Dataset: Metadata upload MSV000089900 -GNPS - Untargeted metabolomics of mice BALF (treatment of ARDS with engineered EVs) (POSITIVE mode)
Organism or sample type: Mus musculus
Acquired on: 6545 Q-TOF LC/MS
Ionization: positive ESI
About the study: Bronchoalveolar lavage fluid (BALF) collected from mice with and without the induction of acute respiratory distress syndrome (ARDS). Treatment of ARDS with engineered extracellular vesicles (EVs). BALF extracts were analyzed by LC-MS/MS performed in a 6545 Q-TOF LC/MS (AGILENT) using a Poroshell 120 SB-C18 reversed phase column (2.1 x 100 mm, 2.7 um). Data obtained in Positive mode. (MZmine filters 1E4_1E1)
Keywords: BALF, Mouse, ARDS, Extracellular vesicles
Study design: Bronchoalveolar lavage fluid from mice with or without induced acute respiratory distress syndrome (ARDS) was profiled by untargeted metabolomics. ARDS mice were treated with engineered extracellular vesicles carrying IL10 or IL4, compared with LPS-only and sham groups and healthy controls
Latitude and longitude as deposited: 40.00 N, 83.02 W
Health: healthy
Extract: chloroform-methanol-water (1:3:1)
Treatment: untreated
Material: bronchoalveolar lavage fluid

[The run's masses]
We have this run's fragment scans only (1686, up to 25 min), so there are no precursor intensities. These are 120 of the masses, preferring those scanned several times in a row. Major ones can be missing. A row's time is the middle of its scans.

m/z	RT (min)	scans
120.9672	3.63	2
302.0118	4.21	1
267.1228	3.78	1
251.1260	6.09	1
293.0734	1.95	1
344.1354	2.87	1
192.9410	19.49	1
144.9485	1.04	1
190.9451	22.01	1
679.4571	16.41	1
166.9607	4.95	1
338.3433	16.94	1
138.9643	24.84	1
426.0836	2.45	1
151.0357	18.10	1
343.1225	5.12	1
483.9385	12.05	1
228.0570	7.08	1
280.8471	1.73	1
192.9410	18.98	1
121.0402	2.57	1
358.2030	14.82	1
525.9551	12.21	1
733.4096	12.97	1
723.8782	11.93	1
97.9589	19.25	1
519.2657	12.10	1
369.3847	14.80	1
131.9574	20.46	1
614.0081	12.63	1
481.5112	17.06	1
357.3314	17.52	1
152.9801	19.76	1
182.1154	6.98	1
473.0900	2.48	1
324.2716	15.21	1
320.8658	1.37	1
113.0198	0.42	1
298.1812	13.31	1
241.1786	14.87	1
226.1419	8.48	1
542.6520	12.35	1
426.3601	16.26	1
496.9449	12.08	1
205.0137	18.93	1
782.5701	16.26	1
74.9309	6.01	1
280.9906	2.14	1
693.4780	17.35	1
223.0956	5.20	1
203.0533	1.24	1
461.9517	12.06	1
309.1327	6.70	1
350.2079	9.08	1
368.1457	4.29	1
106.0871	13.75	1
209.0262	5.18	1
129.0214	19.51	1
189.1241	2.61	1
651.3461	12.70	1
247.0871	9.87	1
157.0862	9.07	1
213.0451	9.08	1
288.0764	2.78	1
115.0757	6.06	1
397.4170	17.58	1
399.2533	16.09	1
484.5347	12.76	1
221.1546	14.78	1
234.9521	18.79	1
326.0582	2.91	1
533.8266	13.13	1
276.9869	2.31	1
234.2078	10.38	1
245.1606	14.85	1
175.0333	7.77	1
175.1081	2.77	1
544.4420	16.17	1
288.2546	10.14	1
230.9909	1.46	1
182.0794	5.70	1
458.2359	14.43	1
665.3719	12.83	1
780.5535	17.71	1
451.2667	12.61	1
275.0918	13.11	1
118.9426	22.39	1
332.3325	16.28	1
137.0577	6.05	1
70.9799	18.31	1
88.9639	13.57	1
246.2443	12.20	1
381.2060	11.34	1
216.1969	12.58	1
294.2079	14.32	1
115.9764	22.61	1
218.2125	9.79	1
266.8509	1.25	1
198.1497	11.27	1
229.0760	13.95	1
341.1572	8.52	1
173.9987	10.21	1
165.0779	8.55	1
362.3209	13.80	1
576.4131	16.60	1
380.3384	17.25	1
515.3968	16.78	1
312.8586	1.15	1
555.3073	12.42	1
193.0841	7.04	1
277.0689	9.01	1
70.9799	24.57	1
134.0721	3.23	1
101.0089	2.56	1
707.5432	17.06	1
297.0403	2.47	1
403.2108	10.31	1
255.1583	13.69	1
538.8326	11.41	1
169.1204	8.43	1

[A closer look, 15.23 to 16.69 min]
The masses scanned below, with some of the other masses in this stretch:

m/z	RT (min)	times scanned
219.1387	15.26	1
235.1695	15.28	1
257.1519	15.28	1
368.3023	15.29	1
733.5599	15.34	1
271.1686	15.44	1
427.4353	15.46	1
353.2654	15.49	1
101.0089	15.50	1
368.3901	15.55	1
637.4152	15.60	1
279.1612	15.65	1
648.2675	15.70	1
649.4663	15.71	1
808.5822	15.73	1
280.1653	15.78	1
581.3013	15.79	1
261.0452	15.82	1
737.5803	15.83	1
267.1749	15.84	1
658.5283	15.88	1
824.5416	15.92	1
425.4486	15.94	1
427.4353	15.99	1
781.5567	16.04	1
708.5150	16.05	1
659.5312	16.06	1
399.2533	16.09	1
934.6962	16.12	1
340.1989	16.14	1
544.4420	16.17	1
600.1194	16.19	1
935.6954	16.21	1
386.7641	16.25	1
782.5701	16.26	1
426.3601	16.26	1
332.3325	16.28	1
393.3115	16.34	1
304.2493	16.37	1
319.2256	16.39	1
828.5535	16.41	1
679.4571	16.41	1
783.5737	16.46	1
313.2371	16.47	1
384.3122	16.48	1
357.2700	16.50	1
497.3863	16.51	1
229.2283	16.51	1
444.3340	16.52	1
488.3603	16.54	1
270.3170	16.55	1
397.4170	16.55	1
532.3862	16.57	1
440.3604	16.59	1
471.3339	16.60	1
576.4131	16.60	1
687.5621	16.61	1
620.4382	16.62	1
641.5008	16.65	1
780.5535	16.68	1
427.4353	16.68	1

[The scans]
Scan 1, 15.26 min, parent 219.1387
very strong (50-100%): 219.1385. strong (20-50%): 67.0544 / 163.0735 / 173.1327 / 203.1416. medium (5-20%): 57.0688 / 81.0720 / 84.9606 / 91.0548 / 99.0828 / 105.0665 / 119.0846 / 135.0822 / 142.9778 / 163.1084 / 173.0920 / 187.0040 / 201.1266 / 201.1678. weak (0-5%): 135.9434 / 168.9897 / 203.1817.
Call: Assigned product ions: 173.1327 C13H17+, 91.0548 C7H7+, 67.0544 C5H7+. Tentative composition C14H19O2+.

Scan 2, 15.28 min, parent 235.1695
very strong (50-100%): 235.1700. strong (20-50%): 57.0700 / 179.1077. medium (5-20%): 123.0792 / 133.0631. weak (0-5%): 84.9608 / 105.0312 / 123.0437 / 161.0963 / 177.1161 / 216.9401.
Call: Fragments: 179.1077 C11H15O2+, 123.0437 C7H7O2+, 57.0700 C4H9+. Likely 3,5-Ditert-butyl-4-hydroxybenzaldehyde, CC(C)(C)c1cc(C=O)cc(C(C)(C)C)c1O (C15H22O2, [M+H]+).
Structure candidates for C15H22O2 [M+H]+, most likely first:
0.86 3,5-Ditert-butyl-4-hydroxybenzaldehyde, CC(C)(C)c1cc(C=O)cc(C(C)(C)C)c1O
0.06 3,5-Di-tert-butylsalicylaldehyde, CC(C)(C)c1cc(C=O)c(O)c(C(C)(C)C)c1
0.08 not listed

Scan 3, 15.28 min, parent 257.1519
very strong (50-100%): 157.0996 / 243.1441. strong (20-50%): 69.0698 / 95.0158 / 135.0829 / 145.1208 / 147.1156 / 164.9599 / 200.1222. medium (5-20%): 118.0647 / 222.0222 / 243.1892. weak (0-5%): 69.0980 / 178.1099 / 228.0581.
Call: Appears at about the same time as scan 2, and together they fit one molecule, C15H22O2, as [M+H]+ there and [M+Na]+ here. The ion is then C15H22NaO2+.

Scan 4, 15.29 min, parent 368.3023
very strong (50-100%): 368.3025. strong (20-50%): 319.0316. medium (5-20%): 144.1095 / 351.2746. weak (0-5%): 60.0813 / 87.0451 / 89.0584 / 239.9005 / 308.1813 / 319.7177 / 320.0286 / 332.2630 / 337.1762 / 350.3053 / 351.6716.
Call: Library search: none. No formula scored well. Losses from the precursor: NH3 to 351.2746.

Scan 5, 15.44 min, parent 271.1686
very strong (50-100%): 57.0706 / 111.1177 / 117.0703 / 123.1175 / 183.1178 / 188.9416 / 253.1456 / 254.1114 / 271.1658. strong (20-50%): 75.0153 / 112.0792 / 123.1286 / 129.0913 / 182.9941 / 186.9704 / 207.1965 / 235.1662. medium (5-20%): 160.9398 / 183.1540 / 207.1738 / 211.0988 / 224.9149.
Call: Tentative composition C16H24NaO2+. This ion alone may not settle the call.

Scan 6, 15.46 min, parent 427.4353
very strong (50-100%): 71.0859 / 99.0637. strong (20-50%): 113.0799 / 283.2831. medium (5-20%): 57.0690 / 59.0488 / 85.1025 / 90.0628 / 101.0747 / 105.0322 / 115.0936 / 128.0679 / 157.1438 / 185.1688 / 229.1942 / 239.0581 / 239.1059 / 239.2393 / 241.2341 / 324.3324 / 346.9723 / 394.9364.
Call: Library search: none. No formula scored well.

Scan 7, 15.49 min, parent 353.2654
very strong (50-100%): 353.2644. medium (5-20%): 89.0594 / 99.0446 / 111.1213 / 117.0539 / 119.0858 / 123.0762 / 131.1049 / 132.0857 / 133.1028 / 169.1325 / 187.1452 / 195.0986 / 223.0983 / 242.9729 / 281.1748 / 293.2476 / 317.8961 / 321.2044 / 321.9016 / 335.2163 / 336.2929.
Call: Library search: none. No formula scored well.

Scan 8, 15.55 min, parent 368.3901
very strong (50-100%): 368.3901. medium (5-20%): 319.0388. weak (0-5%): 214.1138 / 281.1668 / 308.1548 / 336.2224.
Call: Tentative composition C24H50NO+.

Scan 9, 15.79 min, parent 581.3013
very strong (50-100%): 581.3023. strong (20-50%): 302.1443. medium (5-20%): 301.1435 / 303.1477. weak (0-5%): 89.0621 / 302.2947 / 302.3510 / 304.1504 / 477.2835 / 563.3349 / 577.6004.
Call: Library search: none. No formula scored well.

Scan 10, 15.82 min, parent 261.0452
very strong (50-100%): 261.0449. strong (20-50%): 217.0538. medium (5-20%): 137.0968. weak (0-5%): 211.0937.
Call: Reads as calcium adduct ion (CaC12H13O4+). A better scan would help confirm this.

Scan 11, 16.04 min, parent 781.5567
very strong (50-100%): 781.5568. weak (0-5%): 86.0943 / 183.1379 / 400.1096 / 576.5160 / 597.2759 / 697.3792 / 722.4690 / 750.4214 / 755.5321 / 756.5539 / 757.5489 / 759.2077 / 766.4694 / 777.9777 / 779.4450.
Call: Tentative composition C42H80NNaO8P+. The selected precursor is its M+1 isotope peak.

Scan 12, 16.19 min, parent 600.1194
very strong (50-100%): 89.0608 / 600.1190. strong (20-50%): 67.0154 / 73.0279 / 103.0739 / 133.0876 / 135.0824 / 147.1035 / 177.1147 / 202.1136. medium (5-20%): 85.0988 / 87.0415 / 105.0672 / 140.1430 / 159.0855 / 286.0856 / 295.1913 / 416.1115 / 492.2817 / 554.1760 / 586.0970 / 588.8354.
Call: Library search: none. No formula scored well.

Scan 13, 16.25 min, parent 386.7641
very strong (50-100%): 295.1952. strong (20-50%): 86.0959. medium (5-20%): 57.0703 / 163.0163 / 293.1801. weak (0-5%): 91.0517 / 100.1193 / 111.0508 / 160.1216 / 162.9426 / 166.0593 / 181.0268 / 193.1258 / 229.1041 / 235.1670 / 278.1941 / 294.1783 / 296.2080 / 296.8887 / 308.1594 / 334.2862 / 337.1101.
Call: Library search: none. No formula scored well.

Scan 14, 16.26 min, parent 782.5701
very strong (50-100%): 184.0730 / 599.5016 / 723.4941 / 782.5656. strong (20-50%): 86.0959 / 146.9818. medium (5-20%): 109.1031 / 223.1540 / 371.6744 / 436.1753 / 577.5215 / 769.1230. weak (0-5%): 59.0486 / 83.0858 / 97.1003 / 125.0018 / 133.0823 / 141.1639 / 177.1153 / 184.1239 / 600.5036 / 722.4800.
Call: Assigned product ions: 723.4941 C39H73NaO8P+, 599.5016 C37H68NaO4+, 146.9818 C2H5NaO4P+, 86.0959 C5H12N+. Ion formula C42H82NNaO8P+; adduct and structure open.

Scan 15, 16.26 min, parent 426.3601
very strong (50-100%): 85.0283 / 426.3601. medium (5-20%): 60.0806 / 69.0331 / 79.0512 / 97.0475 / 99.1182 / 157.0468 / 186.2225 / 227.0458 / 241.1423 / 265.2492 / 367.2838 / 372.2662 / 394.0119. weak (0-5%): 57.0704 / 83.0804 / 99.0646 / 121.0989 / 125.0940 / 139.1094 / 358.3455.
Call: Assigned ions: 367.2838 C22H39O4+, 85.0283 C4H5O2+, 60.0806 C3H10N+. Fragments are those of a acylcarnitine. Mass fits CAR 18:1, C25H47NO4, as [M+H]+.

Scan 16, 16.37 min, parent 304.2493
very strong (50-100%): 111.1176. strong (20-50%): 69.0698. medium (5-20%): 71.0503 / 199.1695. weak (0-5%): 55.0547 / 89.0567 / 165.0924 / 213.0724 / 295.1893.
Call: Assigned product ions: 199.1695 C12H23O2+, 111.1176 C8H15+, 69.0698 C5H9+. Likely 2,2,4-Trimethyl-1,3-pentadienol diisobutyrate, CC(C)C(=O)OCC(C)(C)C(OC(=O)C(C)C)C(C)C (C16H30O4, [M+NH4]+). Likely class: Carboxylic acids and derivatives.
Structure candidates for C16H30O4 [M+NH4]+, most likely first:
0.87 2,2,4-Trimethyl-1,3-pentadienol diisobutyrate, CC(C)C(=O)OCC(C)(C)C(OC(=O)C(C)C)C(C)C
0.04 (3-butanoyloxy-2,2,4-trimethylpentyl) butanoate, CCCC(=O)OCC(C)(C)C(OC(=O)CCC)C(C)C
0.09 not listed

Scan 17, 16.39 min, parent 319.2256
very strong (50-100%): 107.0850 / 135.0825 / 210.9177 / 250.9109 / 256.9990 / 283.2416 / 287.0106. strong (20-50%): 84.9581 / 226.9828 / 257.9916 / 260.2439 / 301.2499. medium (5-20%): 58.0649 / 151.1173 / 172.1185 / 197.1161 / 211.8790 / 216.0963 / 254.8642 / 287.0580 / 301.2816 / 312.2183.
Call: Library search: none. No formula scored well.

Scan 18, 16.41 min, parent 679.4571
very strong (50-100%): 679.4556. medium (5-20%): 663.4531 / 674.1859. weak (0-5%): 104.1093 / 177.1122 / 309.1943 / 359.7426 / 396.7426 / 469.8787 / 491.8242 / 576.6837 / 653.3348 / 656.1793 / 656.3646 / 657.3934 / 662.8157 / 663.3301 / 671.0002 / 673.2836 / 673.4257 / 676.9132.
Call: Tentative composition C37H68KO8+. This ion alone may not settle the call.

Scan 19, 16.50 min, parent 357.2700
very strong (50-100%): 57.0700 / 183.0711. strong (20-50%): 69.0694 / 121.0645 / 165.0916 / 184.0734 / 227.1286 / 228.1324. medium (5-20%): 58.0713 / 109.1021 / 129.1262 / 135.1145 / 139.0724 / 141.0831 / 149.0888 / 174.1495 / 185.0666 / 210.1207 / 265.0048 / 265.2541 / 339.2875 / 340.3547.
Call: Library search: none. No formula scored well.

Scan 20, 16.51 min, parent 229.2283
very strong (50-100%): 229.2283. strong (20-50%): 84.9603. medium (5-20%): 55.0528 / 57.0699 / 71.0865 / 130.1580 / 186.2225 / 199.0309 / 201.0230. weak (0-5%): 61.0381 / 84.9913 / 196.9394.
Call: Assigned product ions: 186.2225 C12H28N+, 71.0865 C5H11+, 57.0699 C4H9+. Tentative composition C13H29N2O+.

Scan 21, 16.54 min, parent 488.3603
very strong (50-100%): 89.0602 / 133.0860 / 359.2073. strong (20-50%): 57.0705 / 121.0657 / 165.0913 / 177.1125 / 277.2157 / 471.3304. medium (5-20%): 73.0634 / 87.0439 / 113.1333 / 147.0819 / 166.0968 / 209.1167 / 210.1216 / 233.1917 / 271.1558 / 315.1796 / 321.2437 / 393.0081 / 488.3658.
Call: Assigned ions: 359.2073 C18H31O7+, 57.0705 C4H9+. Likely CC(C)(C)CC(C)(C)c1ccc(OCCOCCOCCOCCOCCOCCO)cc1 (C26H46O7, [M+NH4]+). Likely class: Benzene and substituted derivatives.
Structure candidates for C26H46O7 [M+NH4]+, most likely first:
0.77 CC(C)(C)CC(C)(C)c1ccc(OCCOCCOCCOCCOCCOCCO)cc1
0.23 not listed

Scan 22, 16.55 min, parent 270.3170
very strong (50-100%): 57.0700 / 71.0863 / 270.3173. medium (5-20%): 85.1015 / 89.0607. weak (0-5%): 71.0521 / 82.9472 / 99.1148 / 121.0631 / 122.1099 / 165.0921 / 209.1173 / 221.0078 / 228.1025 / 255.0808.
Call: Assigned product ions: 85.1015 C6H13+, 71.0863 C5H11+, 57.0700 C4H9+. Ion formula C18H40N+; adduct and structure open.

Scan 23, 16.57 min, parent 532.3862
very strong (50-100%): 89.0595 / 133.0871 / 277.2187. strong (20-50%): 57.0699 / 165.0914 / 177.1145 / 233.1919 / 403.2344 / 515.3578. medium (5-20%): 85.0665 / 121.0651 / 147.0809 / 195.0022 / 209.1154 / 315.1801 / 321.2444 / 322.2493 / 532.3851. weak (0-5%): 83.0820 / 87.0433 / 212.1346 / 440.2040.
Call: Assigned ions: 515.3578 C28H51O8+, 165.0914 C10H13O2+, 57.0699 C4H9+. Ion formula C28H54NO8+; adduct and structure open. Likely class: Benzene and substituted derivatives.

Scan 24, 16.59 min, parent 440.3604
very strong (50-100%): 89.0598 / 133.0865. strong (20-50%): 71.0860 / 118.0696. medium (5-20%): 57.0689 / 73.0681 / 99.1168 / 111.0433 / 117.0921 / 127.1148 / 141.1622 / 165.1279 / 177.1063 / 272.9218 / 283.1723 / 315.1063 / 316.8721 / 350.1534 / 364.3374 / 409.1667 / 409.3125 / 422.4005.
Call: Fragment formulas: 133.0865 C6H13O3+, 89.0598 C4H9O2+, 71.0860 C5H11+. Ion C22H50NO7+, likely [M+NH4]+ of C22H46O7; structure open.
Structure candidates for C22H46O7 [M+NH4]+, most likely first:
0.38 CCCCCCCCCCOCCOCCOCCOCCOCCOCCO
0.04 CCCCCOCCOCCOCCOCCOCCOCCOCCCCC
0.58 not listed

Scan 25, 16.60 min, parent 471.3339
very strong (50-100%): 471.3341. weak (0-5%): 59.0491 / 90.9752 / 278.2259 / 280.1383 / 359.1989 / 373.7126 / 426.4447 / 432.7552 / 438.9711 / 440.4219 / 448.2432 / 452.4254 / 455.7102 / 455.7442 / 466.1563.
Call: Comes out with scan 21, and together they fit one molecule, C26H46O7, as [M+NH4]+ there and [M+H]+ here. That would make the ion C26H47O7+.

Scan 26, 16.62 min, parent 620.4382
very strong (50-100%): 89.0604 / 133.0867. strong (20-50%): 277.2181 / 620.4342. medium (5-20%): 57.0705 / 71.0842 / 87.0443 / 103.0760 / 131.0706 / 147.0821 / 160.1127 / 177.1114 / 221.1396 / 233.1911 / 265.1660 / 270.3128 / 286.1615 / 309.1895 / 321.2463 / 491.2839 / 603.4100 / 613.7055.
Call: Fragments: 603.4100 C32H59O10+, 233.1911 C16H25O+, 133.0867 C6H13O3+, 89.0604 C4H9O2+. Ion C32H62NO10+, likely [M+NH4]+ of C32H58O10; structure open.
Structure candidates for C32H58O10 [M+NH4]+, most likely first:
0.44 Igepal CA, CC(C)(C)CC(C)(C)c1ccc(OCCOCCOCCOCCOCCOCCOCCOCCOCCO)cc1
0.24 CCCCCCCCc1ccc(OCCOCCOCCOCCOCCOCCOCCOCCOCCO)cc1
0.04 CC(C)CCCCCc1ccc(OCCOCCOCCOCCOCCOCCOCCOCCOCCO)cc1
0.03 CC(C)(C)c1ccc(OCCOCCOCCOCCOCCOCCOCCOCCOCCO)c(C(C)(C)C)c1
0.25 not listed

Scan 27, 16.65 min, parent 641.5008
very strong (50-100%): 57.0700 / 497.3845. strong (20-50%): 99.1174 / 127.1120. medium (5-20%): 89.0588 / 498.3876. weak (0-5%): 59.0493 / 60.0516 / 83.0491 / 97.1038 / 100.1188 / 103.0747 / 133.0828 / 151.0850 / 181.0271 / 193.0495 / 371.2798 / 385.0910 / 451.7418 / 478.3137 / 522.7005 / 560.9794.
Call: Fragments: 497.3845 C29H53O6+, 127.1120 C8H15O+, 103.0747 C5H11O2+, 99.1174 C7H15+, 83.0491 C5H7O+, 57.0700 C4H9+. [M+H]+ of C37H68O8; a weak lead is CCCCC(CC)C(=O)OCC(COC(=O)C(CC)CCCC)(COC(=O)C(CC)CCCC)COC(=O)C(CC)CCCC or something close to it. Likely class: Carboxylic acids and derivatives.
Structure candidates for C37H68O8 [M+H]+, most likely first:
0.24 CCCCC(CC)C(=O)OCC(COC(=O)C(CC)CCCC)(COC(=O)C(CC)CCCC)COC(=O)C(CC)CCCC
0.09 CCCC(CCC)C(=O)OCC(COC(=O)C(CCC)CCC)(COC(=O)C(CCC)CCC)COC(=O)C(CCC)CCC
0.08 [3-octanoyloxy-2,2-bis(octanoyloxymethyl)propyl] octanoate, CCCCCCCC(=O)OCC(COC(=O)CCCCCCC)(COC(=O)CCCCCCC)COC(=O)CCCCCCC
0.04 CCCCC(C)(C)C(=O)OCC(COC(=O)C(C)(C)CCCC)(COC(=O)C(C)(C)CCCC)COC(=O)C(C)(C)CCCC
0.04 CC(C)C(C(=O)OCC(COC(=O)C(C(C)C)C(C)C)(COC(=O)C(C(C)C)C(C)C)COC(=O)C(C(C)C)C(C)C)C(C)C
0.51 not listed

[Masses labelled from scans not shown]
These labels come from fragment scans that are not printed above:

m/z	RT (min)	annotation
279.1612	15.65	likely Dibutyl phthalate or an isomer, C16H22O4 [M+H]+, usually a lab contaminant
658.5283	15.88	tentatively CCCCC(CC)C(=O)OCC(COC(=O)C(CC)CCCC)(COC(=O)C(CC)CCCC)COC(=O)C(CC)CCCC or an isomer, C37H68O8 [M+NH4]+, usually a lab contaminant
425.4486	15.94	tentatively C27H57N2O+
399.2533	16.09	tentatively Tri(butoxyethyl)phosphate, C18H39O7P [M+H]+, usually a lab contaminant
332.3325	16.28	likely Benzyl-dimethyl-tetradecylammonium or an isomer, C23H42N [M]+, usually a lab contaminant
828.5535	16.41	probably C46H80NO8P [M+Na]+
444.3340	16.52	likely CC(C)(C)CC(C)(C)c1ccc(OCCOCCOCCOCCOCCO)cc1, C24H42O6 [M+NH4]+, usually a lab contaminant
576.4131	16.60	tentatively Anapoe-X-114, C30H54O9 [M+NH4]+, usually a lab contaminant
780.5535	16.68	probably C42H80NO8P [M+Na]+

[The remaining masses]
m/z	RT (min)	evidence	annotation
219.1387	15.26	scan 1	tentatively C14H19O2+
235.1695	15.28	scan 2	likely 3,5-Ditert-butyl-4-hydroxybenzaldehyde, C15H22O2 [M+H]+, usually a lab contaminant
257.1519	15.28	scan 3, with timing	probably [M+Na]+ of the molecule that gives 235.1695 (likely 3,5-Ditert-butyl-4-hydroxybenzaldehyde), usually a lab contaminant
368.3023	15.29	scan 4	not assigned
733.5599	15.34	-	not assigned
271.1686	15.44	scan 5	tentatively C16H24NaO2+
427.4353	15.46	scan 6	not assigned
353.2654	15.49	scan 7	not assigned
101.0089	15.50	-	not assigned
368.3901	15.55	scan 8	tentatively C24H50NO+
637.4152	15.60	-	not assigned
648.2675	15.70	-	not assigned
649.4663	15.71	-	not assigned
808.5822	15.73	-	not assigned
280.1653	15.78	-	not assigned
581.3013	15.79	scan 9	not assigned
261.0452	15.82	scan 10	probably a calcium adduct ion
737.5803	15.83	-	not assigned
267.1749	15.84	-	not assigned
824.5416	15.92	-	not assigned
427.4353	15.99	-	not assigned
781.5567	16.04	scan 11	perhaps an isotope peak of C42H80NNaO8P+
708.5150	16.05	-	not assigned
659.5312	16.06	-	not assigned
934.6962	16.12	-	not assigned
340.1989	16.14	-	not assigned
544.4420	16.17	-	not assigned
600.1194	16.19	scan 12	not assigned
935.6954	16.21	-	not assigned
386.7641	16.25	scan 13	not assigned
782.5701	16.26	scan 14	C42H82NNaO8P+
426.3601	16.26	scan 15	CAR 18:1, C25H47NO4 [M+H]+
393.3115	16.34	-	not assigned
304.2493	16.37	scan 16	likely 2,2,4-Trimethyl-1,3-pentadienol diisobutyrate, C16H30O4 [M+NH4]+, usually a lab contaminant
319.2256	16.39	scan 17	not assigned
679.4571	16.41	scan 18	tentatively C37H68KO8+
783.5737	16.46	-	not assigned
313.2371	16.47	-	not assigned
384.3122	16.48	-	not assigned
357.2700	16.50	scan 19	not assigned
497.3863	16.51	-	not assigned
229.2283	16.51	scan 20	tentatively C13H29N2O+
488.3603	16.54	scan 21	likely CC(C)(C)CC(C)(C)c1ccc(OCCOCCOCCOCCOCCOCCO)cc1, C26H46O7 [M+NH4]+, usually a lab contaminant
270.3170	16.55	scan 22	C18H40N+
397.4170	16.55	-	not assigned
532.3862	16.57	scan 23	C28H54NO8+, in a PEG-type series, so probably a contaminant
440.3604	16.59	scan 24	probably C22H46O7 [M+NH4]+
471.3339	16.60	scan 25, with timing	probably [M+H]+ of the molecule that gives 488.3603 (C26H46O7), usually a lab contaminant
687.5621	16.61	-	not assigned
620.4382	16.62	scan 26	probably C32H58O10 [M+NH4]+, in a PEG-type series, so probably a contaminant
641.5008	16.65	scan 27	tentatively CCCCC(CC)C(=O)OCC(COC(=O)C(CC)CCCC)(COC(=O)C(CC)CCCC)COC(=O)C(CC)CCCC or an isomer, C37H68O8 [M+H]+, usually a lab contaminant
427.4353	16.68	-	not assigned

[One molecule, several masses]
- At 15.28 min, 2 masses probably come from one molecule, likely 3,5-Ditert-butyl-4-hydroxybenzaldehyde (C15H22O2), usually a lab contaminant: 235.1695 [M+H]+ and 257.1519 [M+Na]+.
- At 16.54 min, 2 masses probably come from one molecule, likely CC(C)(C)CC(C)(C)c1ccc(OCCOCCOCCOCCOCCOCCO)cc1 (C26H46O7), usually a lab contaminant: 488.3603 [M+NH4]+ and 471.3339 [M+H]+.